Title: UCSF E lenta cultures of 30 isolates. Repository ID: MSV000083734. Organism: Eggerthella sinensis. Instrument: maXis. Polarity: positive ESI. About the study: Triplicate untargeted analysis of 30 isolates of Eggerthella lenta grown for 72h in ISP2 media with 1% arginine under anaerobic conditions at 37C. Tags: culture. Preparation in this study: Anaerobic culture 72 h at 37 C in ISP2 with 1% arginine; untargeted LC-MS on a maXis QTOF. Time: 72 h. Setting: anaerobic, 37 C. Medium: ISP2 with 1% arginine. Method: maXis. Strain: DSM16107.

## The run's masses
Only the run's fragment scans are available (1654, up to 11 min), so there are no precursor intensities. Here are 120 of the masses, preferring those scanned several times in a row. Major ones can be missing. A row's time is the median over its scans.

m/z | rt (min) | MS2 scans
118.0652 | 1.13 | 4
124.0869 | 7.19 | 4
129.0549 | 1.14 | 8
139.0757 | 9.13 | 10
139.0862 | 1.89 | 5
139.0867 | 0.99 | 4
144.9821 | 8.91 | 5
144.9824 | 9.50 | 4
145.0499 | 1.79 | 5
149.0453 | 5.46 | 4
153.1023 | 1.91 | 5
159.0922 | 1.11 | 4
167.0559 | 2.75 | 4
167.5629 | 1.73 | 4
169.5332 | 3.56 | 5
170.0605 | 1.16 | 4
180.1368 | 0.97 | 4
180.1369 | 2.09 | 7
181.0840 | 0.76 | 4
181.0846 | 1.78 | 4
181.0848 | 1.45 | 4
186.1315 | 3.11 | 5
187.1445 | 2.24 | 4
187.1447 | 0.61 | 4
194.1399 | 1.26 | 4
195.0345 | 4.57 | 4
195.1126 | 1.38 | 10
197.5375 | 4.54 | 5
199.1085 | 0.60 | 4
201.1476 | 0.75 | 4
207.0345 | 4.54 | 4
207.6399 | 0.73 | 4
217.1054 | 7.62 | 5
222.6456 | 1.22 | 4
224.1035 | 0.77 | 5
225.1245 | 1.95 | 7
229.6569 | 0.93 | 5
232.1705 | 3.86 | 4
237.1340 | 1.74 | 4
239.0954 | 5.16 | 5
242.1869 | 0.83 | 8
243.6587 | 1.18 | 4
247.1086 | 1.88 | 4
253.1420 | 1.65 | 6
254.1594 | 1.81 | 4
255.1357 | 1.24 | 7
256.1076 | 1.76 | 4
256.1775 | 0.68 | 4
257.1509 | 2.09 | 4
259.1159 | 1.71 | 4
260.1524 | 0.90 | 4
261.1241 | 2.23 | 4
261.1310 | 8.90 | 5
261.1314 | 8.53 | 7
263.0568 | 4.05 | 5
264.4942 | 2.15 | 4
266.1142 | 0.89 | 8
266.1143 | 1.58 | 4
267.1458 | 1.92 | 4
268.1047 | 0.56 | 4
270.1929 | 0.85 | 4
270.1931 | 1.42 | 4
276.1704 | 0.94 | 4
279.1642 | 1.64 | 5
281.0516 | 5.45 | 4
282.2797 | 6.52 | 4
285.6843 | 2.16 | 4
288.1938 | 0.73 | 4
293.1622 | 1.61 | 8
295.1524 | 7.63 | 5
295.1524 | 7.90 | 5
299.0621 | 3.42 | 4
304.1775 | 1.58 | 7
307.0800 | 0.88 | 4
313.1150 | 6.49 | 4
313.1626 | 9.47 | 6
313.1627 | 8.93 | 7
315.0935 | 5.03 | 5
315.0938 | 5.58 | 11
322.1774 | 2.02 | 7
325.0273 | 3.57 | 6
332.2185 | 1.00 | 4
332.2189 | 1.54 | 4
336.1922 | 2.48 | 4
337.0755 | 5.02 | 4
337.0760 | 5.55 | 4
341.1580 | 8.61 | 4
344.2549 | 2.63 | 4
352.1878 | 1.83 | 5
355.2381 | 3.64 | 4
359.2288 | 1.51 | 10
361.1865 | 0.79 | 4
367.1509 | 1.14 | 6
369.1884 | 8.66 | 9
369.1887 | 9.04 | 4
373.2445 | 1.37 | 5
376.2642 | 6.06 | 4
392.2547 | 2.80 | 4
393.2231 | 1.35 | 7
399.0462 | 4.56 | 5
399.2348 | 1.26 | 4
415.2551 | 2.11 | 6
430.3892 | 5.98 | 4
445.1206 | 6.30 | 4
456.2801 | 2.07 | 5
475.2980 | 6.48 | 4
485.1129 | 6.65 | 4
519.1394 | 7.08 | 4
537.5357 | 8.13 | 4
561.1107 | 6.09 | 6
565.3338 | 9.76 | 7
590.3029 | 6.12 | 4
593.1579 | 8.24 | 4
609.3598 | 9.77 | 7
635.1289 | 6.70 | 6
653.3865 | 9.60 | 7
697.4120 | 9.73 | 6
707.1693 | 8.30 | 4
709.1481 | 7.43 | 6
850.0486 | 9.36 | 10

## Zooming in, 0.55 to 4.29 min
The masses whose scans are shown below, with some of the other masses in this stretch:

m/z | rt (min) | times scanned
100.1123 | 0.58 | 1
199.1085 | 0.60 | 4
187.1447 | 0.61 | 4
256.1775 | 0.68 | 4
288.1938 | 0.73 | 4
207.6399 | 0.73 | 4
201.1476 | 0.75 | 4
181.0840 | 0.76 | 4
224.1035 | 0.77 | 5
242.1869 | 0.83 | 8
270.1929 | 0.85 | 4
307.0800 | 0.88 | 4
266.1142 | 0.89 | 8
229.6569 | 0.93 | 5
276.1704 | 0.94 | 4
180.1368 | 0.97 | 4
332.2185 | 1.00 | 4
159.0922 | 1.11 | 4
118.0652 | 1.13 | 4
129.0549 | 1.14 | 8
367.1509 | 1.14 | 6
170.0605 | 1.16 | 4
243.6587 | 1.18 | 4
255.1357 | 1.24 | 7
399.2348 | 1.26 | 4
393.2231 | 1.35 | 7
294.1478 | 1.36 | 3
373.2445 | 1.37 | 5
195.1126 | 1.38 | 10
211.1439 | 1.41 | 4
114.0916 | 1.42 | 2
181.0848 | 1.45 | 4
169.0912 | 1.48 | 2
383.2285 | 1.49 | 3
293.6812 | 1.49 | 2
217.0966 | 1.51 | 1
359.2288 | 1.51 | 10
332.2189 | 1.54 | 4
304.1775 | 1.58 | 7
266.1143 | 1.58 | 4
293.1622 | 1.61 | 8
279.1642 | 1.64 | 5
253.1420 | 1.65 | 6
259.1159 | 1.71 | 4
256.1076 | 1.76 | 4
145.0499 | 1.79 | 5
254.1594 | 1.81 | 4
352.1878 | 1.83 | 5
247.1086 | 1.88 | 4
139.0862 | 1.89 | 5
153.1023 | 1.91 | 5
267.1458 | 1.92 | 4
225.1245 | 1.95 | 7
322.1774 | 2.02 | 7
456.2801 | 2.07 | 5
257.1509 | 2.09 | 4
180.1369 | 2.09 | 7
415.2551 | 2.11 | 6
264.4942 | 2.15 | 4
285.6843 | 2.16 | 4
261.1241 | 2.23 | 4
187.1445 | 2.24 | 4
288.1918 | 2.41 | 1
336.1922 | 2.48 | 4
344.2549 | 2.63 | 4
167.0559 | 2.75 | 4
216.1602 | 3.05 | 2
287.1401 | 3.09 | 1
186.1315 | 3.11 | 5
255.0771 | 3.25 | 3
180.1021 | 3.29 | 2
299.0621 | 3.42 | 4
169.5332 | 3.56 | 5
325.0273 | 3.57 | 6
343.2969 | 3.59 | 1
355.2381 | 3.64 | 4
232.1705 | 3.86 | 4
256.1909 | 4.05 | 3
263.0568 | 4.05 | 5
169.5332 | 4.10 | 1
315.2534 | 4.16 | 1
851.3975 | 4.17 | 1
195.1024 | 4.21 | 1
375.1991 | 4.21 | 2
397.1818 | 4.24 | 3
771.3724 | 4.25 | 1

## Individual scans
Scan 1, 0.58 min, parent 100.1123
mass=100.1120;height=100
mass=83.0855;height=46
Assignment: The ion is C6H14N+.
Peaks: 100.1120 precursor; 83.0855 C6H11+ loss of NH3

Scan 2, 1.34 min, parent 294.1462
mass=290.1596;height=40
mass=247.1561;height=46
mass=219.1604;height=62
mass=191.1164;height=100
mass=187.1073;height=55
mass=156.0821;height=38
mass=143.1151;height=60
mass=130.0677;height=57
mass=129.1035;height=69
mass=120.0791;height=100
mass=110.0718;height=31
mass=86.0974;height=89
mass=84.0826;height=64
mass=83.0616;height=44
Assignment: Small ions: 156.0821 C11H10N+, 129.1035 C6H13N2O+, 86.0974 C5H12N+. Formula candidates: C14H20N3O4+ 0.20.

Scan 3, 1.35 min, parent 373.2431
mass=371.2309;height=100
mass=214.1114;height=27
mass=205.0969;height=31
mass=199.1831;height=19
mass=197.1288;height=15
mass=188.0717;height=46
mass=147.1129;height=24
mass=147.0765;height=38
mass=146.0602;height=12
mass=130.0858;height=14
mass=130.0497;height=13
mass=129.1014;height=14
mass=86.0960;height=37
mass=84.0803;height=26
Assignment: Likely formula C17H32N4O5 ([M+H]+, ion C17H33N4O5+).
Peaks: 205.0969 C11H13N2O2+; 197.1288 C10H17N2O2+; 188.0717 C11H10NO2+; 147.1129 C6H15N2O2+; 147.0765 C5H11N2O3+; 146.0602 C9H8NO+; 130.0858 C6H12NO2+; 130.0497 C5H8NO3+; 86.0960 C5H12N+; 84.0803 C5H10N+

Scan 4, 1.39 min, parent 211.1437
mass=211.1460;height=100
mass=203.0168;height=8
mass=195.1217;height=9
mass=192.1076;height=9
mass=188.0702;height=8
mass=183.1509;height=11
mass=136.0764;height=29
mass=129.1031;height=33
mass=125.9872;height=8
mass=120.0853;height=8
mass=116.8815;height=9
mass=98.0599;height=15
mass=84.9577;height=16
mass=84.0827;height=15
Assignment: The ion is C11H19N2O2+. This scan alone may not settle the call.

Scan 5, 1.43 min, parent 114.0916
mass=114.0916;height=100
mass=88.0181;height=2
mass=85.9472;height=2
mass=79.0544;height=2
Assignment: The ion is C6H12NO+.

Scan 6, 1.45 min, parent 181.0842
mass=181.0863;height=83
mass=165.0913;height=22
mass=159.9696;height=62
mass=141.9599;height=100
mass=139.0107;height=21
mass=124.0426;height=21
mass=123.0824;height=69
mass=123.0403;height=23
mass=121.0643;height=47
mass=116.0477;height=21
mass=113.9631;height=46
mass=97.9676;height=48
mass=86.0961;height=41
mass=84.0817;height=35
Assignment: Reads as inorganic or metal-containing ion. This scan alone may not settle the call.

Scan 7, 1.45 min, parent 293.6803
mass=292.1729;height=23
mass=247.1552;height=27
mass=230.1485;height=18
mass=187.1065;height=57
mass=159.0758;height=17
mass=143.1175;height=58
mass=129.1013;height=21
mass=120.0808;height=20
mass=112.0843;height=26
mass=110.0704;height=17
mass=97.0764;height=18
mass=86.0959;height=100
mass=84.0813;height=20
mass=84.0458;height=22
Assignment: Small ions: 86.0959 C5H12N+, 84.0813 C5H10N+.

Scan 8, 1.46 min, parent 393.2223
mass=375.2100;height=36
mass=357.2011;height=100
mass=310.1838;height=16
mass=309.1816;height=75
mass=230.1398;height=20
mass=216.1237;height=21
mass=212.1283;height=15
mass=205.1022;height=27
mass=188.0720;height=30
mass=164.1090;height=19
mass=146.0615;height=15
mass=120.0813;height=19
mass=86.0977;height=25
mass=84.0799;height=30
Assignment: Tentative composition C17H33N2O8+. This scan alone may not settle the call.
Peaks: 357.2011 C17H29N2O6+ loss of 2 H2O; 309.1816 C16H25N2O4+; 230.1398 C11H20NO4+; 216.1237 C10H18NO4+; 212.1283 C11H18NO3+; 205.1022 C16H13+; 188.0720 C11H10NO2+; 120.0813 C8H10N+

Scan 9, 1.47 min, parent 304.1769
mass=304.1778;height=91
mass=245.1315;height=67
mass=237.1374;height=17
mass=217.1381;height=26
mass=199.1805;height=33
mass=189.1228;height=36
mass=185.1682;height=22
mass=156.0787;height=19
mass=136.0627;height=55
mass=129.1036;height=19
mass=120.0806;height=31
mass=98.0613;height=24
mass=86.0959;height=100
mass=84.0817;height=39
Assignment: Tentatively N=C(N)NCCCC1NC(=O)C(Cc2ccccc2)NC1=O or a related isomer (C15H21N5O2, [M+H]+). This scan alone may not settle the call.
Peaks: 304.1778 precursor; 136.0627 C5H6N5+; 120.0806 C8H10N+; 86.0959 C5H12N+; 84.0817 C5H10N+

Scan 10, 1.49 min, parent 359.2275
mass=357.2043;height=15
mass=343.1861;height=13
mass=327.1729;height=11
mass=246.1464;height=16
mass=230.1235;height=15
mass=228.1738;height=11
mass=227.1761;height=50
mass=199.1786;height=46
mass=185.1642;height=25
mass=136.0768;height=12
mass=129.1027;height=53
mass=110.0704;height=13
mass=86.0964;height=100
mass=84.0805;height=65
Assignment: Likely formula C16H30N4O5 ([M+H]+, ion C16H31N4O5+). This scan alone may not settle the call.
Peaks: 227.1761 C12H23N2O2+; 185.1642 C10H21N2O+; 136.0768 C8H10NO+; 129.1027 C6H13N2O+; 86.0964 C5H12N+; 84.0805 C5H10N+
Structure candidates for C16H30N4O5 [M+H]+, most likely first: 4% Ile-Leu-Asn, CCC(C)C(N)C(=O)NC(CC(C)C)C(=O)NC(CC(N)=O)C(=O)O; 3% Leu-Ile-Asn, CCC(C)C(NC(=O)C(N)CC(C)C)C(=O)NC(CC(N)=O)C(=O)O; 3% Leu-Leu-Asn, CC(C)CC(N)C(=O)NC(CC(C)C)C(=O)NC(CC(N)=O)C(=O)O; 90% none of these

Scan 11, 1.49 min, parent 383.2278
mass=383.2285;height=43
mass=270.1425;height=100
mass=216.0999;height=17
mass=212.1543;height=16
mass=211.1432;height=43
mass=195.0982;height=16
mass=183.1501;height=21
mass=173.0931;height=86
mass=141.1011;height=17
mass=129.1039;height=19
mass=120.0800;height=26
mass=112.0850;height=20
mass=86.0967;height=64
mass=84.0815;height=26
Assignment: Tentative composition C18H31N4O5+. This scan alone may not settle the call.
Peaks: 383.2285 precursor; 211.1432 C11H19N2O2+; 195.0982 C6H15N2O5+; 183.1501 C10H19N2O+; 173.0931 C7H13N2O3+; 120.0800 C8H10N+; 86.0967 C5H12N+; 84.0815 C5H10N+

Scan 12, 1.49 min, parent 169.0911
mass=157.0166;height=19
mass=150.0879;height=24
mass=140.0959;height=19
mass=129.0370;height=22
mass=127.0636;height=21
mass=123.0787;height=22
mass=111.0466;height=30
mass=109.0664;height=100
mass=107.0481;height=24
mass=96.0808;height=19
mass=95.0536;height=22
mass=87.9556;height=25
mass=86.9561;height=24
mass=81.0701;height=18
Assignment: Small ions: 96.0808 C6H10N+.

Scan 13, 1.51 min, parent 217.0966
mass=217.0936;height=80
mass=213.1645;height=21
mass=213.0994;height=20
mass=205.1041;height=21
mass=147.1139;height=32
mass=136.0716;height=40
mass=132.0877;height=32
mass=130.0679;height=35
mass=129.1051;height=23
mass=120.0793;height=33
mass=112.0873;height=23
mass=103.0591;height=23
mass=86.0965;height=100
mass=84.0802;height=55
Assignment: Tentative composition C10H14N2NaO2+. This ion alone may not settle the call.

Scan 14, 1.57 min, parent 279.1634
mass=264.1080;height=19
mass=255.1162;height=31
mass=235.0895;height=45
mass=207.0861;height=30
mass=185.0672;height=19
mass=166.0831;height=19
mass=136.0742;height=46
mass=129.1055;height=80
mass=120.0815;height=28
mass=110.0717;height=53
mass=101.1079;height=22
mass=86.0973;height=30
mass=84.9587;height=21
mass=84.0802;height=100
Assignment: Small ions: 120.0815 C8H10N+, 101.1079 C5H13N2+, 86.0973 C5H12N+, 84.0802 C5H10N+.

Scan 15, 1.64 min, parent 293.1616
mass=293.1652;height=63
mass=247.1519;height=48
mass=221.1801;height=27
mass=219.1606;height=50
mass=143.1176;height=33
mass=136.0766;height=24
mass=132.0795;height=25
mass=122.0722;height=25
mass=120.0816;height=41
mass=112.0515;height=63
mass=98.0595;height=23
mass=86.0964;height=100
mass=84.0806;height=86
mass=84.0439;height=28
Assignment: Neutral losses: C2H2O3 to 219.1606. Small ions: 136.0766 C8H10NO+, 120.0816 C8H10N+, 86.0964 C5H12N+, 84.0806 C5H10N+, 84.0439 C4H6NO+. Formula candidates: C14H21N4O3+ 0.25.

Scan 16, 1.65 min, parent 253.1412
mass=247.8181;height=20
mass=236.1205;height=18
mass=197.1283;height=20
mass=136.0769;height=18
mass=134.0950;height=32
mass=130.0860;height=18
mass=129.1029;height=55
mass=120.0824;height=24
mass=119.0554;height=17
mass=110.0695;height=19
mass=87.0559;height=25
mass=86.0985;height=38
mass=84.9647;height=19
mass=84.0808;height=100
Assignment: Small ions: 129.1029 C6H13N2O+, 87.0559 C3H7N2O+, 84.0808 C5H10N+.

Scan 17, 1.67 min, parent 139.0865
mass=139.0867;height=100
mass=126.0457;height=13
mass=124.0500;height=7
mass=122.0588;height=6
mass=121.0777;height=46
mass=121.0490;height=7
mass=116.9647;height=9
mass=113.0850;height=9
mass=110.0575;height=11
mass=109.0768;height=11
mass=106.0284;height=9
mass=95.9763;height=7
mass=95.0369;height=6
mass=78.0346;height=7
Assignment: Likely formula C7H10N2O ([M+H]+, ion C7H11N2O+).

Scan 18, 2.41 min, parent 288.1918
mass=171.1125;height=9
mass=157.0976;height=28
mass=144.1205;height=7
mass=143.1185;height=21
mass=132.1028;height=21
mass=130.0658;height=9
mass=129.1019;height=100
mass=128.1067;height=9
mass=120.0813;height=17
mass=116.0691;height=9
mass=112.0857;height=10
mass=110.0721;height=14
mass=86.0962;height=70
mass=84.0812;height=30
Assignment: Likely formula C13H25N3O4 ([M+H]+, ion C13H26N3O4+).
Peaks: 171.1125 C8H15N2O2+; 157.0976 C7H13N2O2+; 143.1185 C7H15N2O+; 132.1028 C6H14NO2+; 130.0658 C9H8N+; 129.1019 C6H13N2O+; 128.1067 C7H14NO+; 120.0813 C8H10N+; 110.0721 C5H8N3+; 86.0962 C5H12N+; 84.0812 C5H10N+
Structure candidates for C13H25N3O4 [M+H]+, most likely first: 6% Gly-Val-Ile, CCC(C)C(NC(=O)C(NC(=O)CN)C(C)C)C(=O)O; 4% Gly-Val-Leu, CC(C)CC(NC(=O)C(NC(=O)CN)C(C)C)C(=O)O; 90% none of these

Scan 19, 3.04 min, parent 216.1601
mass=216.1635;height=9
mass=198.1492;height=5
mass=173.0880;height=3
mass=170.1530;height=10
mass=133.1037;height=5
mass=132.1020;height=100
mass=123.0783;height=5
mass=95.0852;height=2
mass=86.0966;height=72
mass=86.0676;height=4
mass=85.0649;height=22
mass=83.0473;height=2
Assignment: Likely formula C11H21NO3 ([M+H]+, ion C11H22NO3+). Likely class: Carboxylic acids and derivatives.
Peaks: 198.1492 C11H20NO2+ loss of H2O; 132.1020 C6H14NO2+ loss of C5H8O; 86.0966 C5H12N+; 85.0649 C5H9O+
Structure candidates for C11H21NO3 [M+H]+, most likely first: 5% 4-methyl-2-(3-methylbutanoylamino)pentanoic acid, CC(C)CC(=O)NC(CC(C)C)C(=O)O (in silico); 5% 4-methyl-2-(2-methylbutanoylamino)pentanoic acid, CCC(C)C(=O)NC(CC(C)C)C(=O)O; 90% none of these

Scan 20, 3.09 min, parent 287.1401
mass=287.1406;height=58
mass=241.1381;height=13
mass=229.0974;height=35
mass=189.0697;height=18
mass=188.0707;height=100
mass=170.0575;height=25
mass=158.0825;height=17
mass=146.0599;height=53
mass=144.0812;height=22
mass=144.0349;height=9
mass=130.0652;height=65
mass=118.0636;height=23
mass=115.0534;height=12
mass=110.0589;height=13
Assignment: Likely formula C16H18N2O3 ([M+H]+, ion C16H19N2O3+).
Peaks: 287.1406 precursor; 229.0974 C13H13N2O2+ loss of C3H6O; 189.0697 C15H9+; 188.0707 C11H10NO2+ loss of C5H9NO; 146.0599 C9H8NO+; 144.0812 C10H10N+; 130.0652 C9H8N+; 115.0534 C9H7+
Structure candidates for C16H18N2O3 [M+H]+, most likely first: 49% CC(=O)C=C(C)NC(Cc1c[nH]c2ccccc12)C(=O)O; 51% none of these

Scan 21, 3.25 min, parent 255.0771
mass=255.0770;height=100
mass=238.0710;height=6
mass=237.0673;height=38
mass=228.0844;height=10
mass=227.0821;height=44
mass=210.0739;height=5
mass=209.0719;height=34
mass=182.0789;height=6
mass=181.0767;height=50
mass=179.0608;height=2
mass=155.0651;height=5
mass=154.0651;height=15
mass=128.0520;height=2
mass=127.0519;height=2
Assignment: Level 3: related to the [M+H]+ ion of 11-Hydroxycanthin-6-one, O=c1cccc2c1c1cc[nH]c3ccc(=O)n2c31, with +H2O (+18.0106 Da). Ion formula C14H11N2O3+. The formula is firmer than the structure.
Peaks: 255.0770 precursor; 237.0673 C14H9N2O2+ loss of H2O; 227.0821 C13H11N2O2+ loss of CO; 209.0719 C13H9N2O+ loss of CH2O2; 181.0767 C12H9N2+ loss of C2H2O3; 179.0608 C12H7N2+ loss of C2H4O3; 154.0651 C11H8N+

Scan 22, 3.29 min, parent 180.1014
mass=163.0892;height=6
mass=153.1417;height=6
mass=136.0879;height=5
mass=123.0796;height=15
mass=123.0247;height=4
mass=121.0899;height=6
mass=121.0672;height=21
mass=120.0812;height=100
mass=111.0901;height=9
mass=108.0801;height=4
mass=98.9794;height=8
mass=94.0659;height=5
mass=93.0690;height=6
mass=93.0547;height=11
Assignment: Likely formula C10H13NO2 ([M+H]+, ion C10H14NO2+).
Peaks: 123.0796 C8H11O+ loss of C2H3NO; 120.0812 C8H10N+ loss of C2H4O2; 108.0801 C7H10N+ loss of C3H4O2; 94.0659 C6H8N+ loss of C4H6O2
Structure candidates for C10H13NO2 [M+H]+, most likely first: 34% Methyl l-phenylalaninate, COC(=O)C(N)Cc1ccccc1; 4% methyl 2-(1H-azepin-3-yl)propanoate, COC(=O)C(C)C1=CNC=CC=C1; 62% none of these

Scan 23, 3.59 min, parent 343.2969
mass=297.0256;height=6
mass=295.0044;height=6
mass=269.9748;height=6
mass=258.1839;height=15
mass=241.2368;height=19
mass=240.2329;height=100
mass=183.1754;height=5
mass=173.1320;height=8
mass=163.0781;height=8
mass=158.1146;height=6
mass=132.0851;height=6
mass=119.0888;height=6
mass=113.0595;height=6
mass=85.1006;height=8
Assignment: The ion is C19H39N2O3+. Likely class: Carboxylic acids and derivatives.
Peaks: 240.2329 C15H30NO+; 183.1754 C12H23O+; 173.1320 C13H17+; 113.0595 C6H9O2+; 85.1006 C6H13+

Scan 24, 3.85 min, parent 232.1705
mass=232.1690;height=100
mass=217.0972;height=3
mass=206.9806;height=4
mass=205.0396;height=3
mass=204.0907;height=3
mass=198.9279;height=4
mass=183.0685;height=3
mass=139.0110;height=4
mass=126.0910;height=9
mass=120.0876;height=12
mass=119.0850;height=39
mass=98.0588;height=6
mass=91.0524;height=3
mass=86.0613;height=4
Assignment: The ion is C15H22NO+.
Peaks: 232.1690 precursor; 126.0910 C7H12NO+; 119.0850 C9H11+

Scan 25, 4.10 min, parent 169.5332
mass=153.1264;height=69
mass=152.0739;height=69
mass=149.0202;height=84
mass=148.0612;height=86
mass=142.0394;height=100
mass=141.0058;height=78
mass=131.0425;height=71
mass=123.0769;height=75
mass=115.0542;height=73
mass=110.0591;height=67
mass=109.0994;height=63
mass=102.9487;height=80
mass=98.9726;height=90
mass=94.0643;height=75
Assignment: No annotation.

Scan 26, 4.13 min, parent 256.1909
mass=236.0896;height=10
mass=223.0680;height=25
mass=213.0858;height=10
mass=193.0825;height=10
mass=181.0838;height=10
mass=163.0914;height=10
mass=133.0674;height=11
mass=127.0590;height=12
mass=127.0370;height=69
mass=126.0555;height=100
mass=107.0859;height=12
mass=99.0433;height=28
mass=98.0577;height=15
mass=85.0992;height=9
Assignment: Tentative composition C14H26NO3+.

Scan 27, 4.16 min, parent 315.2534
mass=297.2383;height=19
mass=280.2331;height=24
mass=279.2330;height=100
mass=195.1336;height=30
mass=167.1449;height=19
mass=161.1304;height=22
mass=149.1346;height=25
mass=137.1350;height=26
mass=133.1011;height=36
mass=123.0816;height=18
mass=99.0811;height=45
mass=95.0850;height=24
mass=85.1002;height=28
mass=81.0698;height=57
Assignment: Likely formula C18H34O4 ([M+H]+, ion C18H35O4+).

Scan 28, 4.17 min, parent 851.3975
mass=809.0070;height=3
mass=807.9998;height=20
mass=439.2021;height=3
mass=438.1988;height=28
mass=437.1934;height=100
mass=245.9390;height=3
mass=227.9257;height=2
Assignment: Tentative composition C48H60NaO12+.

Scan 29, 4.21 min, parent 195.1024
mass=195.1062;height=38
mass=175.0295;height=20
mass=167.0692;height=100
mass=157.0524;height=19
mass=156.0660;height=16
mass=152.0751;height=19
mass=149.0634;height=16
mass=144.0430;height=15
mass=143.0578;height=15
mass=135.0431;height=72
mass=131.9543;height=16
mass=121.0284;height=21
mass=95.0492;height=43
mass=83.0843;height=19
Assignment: Likely formula C11H14O3 ([M+H]+, ion C11H15O3+).

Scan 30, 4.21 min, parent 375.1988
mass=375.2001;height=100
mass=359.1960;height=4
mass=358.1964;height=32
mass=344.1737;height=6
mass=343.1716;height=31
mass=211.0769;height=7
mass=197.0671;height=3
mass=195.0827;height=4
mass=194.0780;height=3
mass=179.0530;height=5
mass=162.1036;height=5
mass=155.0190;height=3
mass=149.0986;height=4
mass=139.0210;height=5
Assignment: Tentative composition C22H31O3S+.
Peaks: 375.2001 precursor; 358.1964 C22H30O2S+•; 343.1716 C21H27O2S+ loss of CH4O; 211.0769 C14H11O2+; 179.0530 C10H11OS+; 162.1036 C11H14O+•; 139.0210 C7H7OS+
Structure candidates for C22H30O3S [M+H]+, most likely first: 24% Cc1cc(S(=O)c2cc(C)c(O)c(C(C)(C)C)c2)cc(C(C)(C)C)c1O; 23% Cc1cc(O)c(C(C)(C)C)cc1S(=O)c1cc(C(C)(C)C)c(O)cc1C; 4% Cc1cc(O)cc(C(C)(C)C)c1S(=O)c1c(C)cc(O)cc1C(C)(C)C; 49% none of these

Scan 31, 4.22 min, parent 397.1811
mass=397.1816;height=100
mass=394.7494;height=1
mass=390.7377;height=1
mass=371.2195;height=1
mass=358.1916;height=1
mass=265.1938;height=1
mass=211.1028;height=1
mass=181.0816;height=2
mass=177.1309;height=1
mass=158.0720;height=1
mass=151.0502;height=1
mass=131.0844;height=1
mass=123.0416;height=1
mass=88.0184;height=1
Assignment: Tentative composition C22H30NaO3S+. This ion alone may not settle the call.

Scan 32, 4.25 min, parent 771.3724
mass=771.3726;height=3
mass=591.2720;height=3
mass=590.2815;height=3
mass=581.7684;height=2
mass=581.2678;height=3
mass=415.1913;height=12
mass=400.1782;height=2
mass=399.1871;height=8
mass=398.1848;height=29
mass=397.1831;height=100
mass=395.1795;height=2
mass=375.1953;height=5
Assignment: Tentative composition C44H60NaO6S2+.

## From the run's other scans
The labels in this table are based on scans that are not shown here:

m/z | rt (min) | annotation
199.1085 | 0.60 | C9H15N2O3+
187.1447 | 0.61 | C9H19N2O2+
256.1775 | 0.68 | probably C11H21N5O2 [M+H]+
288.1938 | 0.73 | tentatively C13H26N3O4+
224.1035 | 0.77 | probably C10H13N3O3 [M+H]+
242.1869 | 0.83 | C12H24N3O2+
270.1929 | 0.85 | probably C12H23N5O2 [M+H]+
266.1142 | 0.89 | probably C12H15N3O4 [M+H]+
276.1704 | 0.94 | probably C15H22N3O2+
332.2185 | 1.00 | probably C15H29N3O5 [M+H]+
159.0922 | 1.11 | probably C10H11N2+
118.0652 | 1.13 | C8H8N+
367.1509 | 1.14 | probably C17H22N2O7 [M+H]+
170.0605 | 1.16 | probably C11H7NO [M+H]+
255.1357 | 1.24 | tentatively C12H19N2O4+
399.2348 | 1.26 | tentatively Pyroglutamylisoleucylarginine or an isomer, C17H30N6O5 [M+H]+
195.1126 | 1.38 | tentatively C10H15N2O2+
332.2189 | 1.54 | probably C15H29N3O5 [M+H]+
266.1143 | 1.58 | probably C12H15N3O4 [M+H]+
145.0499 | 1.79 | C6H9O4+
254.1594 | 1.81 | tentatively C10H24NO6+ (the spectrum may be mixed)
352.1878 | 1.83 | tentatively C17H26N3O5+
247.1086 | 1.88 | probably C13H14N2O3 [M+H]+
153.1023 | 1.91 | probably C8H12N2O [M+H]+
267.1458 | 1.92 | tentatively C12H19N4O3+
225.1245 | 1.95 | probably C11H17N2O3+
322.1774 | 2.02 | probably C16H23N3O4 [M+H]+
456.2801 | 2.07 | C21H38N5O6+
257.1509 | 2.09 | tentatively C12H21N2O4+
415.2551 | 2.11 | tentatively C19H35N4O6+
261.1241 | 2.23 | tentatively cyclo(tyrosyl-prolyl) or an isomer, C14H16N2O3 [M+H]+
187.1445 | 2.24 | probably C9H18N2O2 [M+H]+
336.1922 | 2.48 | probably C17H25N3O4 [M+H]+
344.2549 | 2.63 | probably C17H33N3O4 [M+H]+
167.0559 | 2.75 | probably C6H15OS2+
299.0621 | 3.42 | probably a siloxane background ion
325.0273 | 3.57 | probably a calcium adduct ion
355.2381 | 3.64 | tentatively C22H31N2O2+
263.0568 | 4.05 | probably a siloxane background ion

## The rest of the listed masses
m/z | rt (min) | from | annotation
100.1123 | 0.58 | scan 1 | C6H14N+
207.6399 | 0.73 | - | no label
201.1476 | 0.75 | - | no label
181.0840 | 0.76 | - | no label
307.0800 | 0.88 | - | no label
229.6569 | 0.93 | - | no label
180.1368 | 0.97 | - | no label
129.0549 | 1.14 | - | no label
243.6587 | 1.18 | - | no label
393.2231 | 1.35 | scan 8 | tentatively C17H33N2O8+
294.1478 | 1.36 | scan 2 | no label
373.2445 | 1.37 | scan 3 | probably C17H32N4O5 [M+H]+
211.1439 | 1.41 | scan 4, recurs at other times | probably C11H19N2O2+ (perhaps background, or a peak's tail)
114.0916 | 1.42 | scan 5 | probably C6H12NO+
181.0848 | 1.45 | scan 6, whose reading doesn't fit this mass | no label
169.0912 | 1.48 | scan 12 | no label
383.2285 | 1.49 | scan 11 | tentatively C18H31N4O5+
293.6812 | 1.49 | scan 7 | no label
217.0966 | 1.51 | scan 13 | tentatively C10H14N2NaO2+
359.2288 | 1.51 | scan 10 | probably C16H30N4O5 [M+H]+
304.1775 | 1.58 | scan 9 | tentatively N=C(N)NCCCC1NC(=O)C(Cc2ccccc2)NC1=O or an isomer, C15H21N5O2 [M+H]+
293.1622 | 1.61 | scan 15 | no label
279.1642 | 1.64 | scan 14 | no label
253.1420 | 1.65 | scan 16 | no label
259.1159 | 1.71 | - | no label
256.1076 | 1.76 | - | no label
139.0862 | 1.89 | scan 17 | probably C7H10N2O [M+H]+
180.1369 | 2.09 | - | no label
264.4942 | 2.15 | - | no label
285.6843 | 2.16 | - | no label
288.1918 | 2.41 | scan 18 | probably C13H25N3O4 [M+H]+
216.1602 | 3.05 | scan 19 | probably C11H21NO3 [M+H]+
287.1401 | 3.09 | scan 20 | probably C16H18N2O3 [M+H]+
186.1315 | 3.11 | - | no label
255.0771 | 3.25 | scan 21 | C14H11N2O3+
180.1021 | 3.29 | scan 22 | probably C10H13NO2 [M+H]+
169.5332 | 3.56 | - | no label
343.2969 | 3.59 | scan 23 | C19H39N2O3+
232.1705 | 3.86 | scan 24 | C15H22NO+
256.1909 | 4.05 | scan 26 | tentatively C14H26NO3+
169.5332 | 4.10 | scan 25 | no label
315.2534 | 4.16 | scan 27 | probably C18H34O4 [M+H]+
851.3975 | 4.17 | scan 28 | tentatively C48H60NaO12+
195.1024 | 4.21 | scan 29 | probably C11H14O3 [M+H]+
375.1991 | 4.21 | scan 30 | tentatively C22H31O3S+
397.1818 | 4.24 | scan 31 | tentatively C22H30NaO3S+
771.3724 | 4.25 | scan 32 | tentatively C44H60NaO6S2+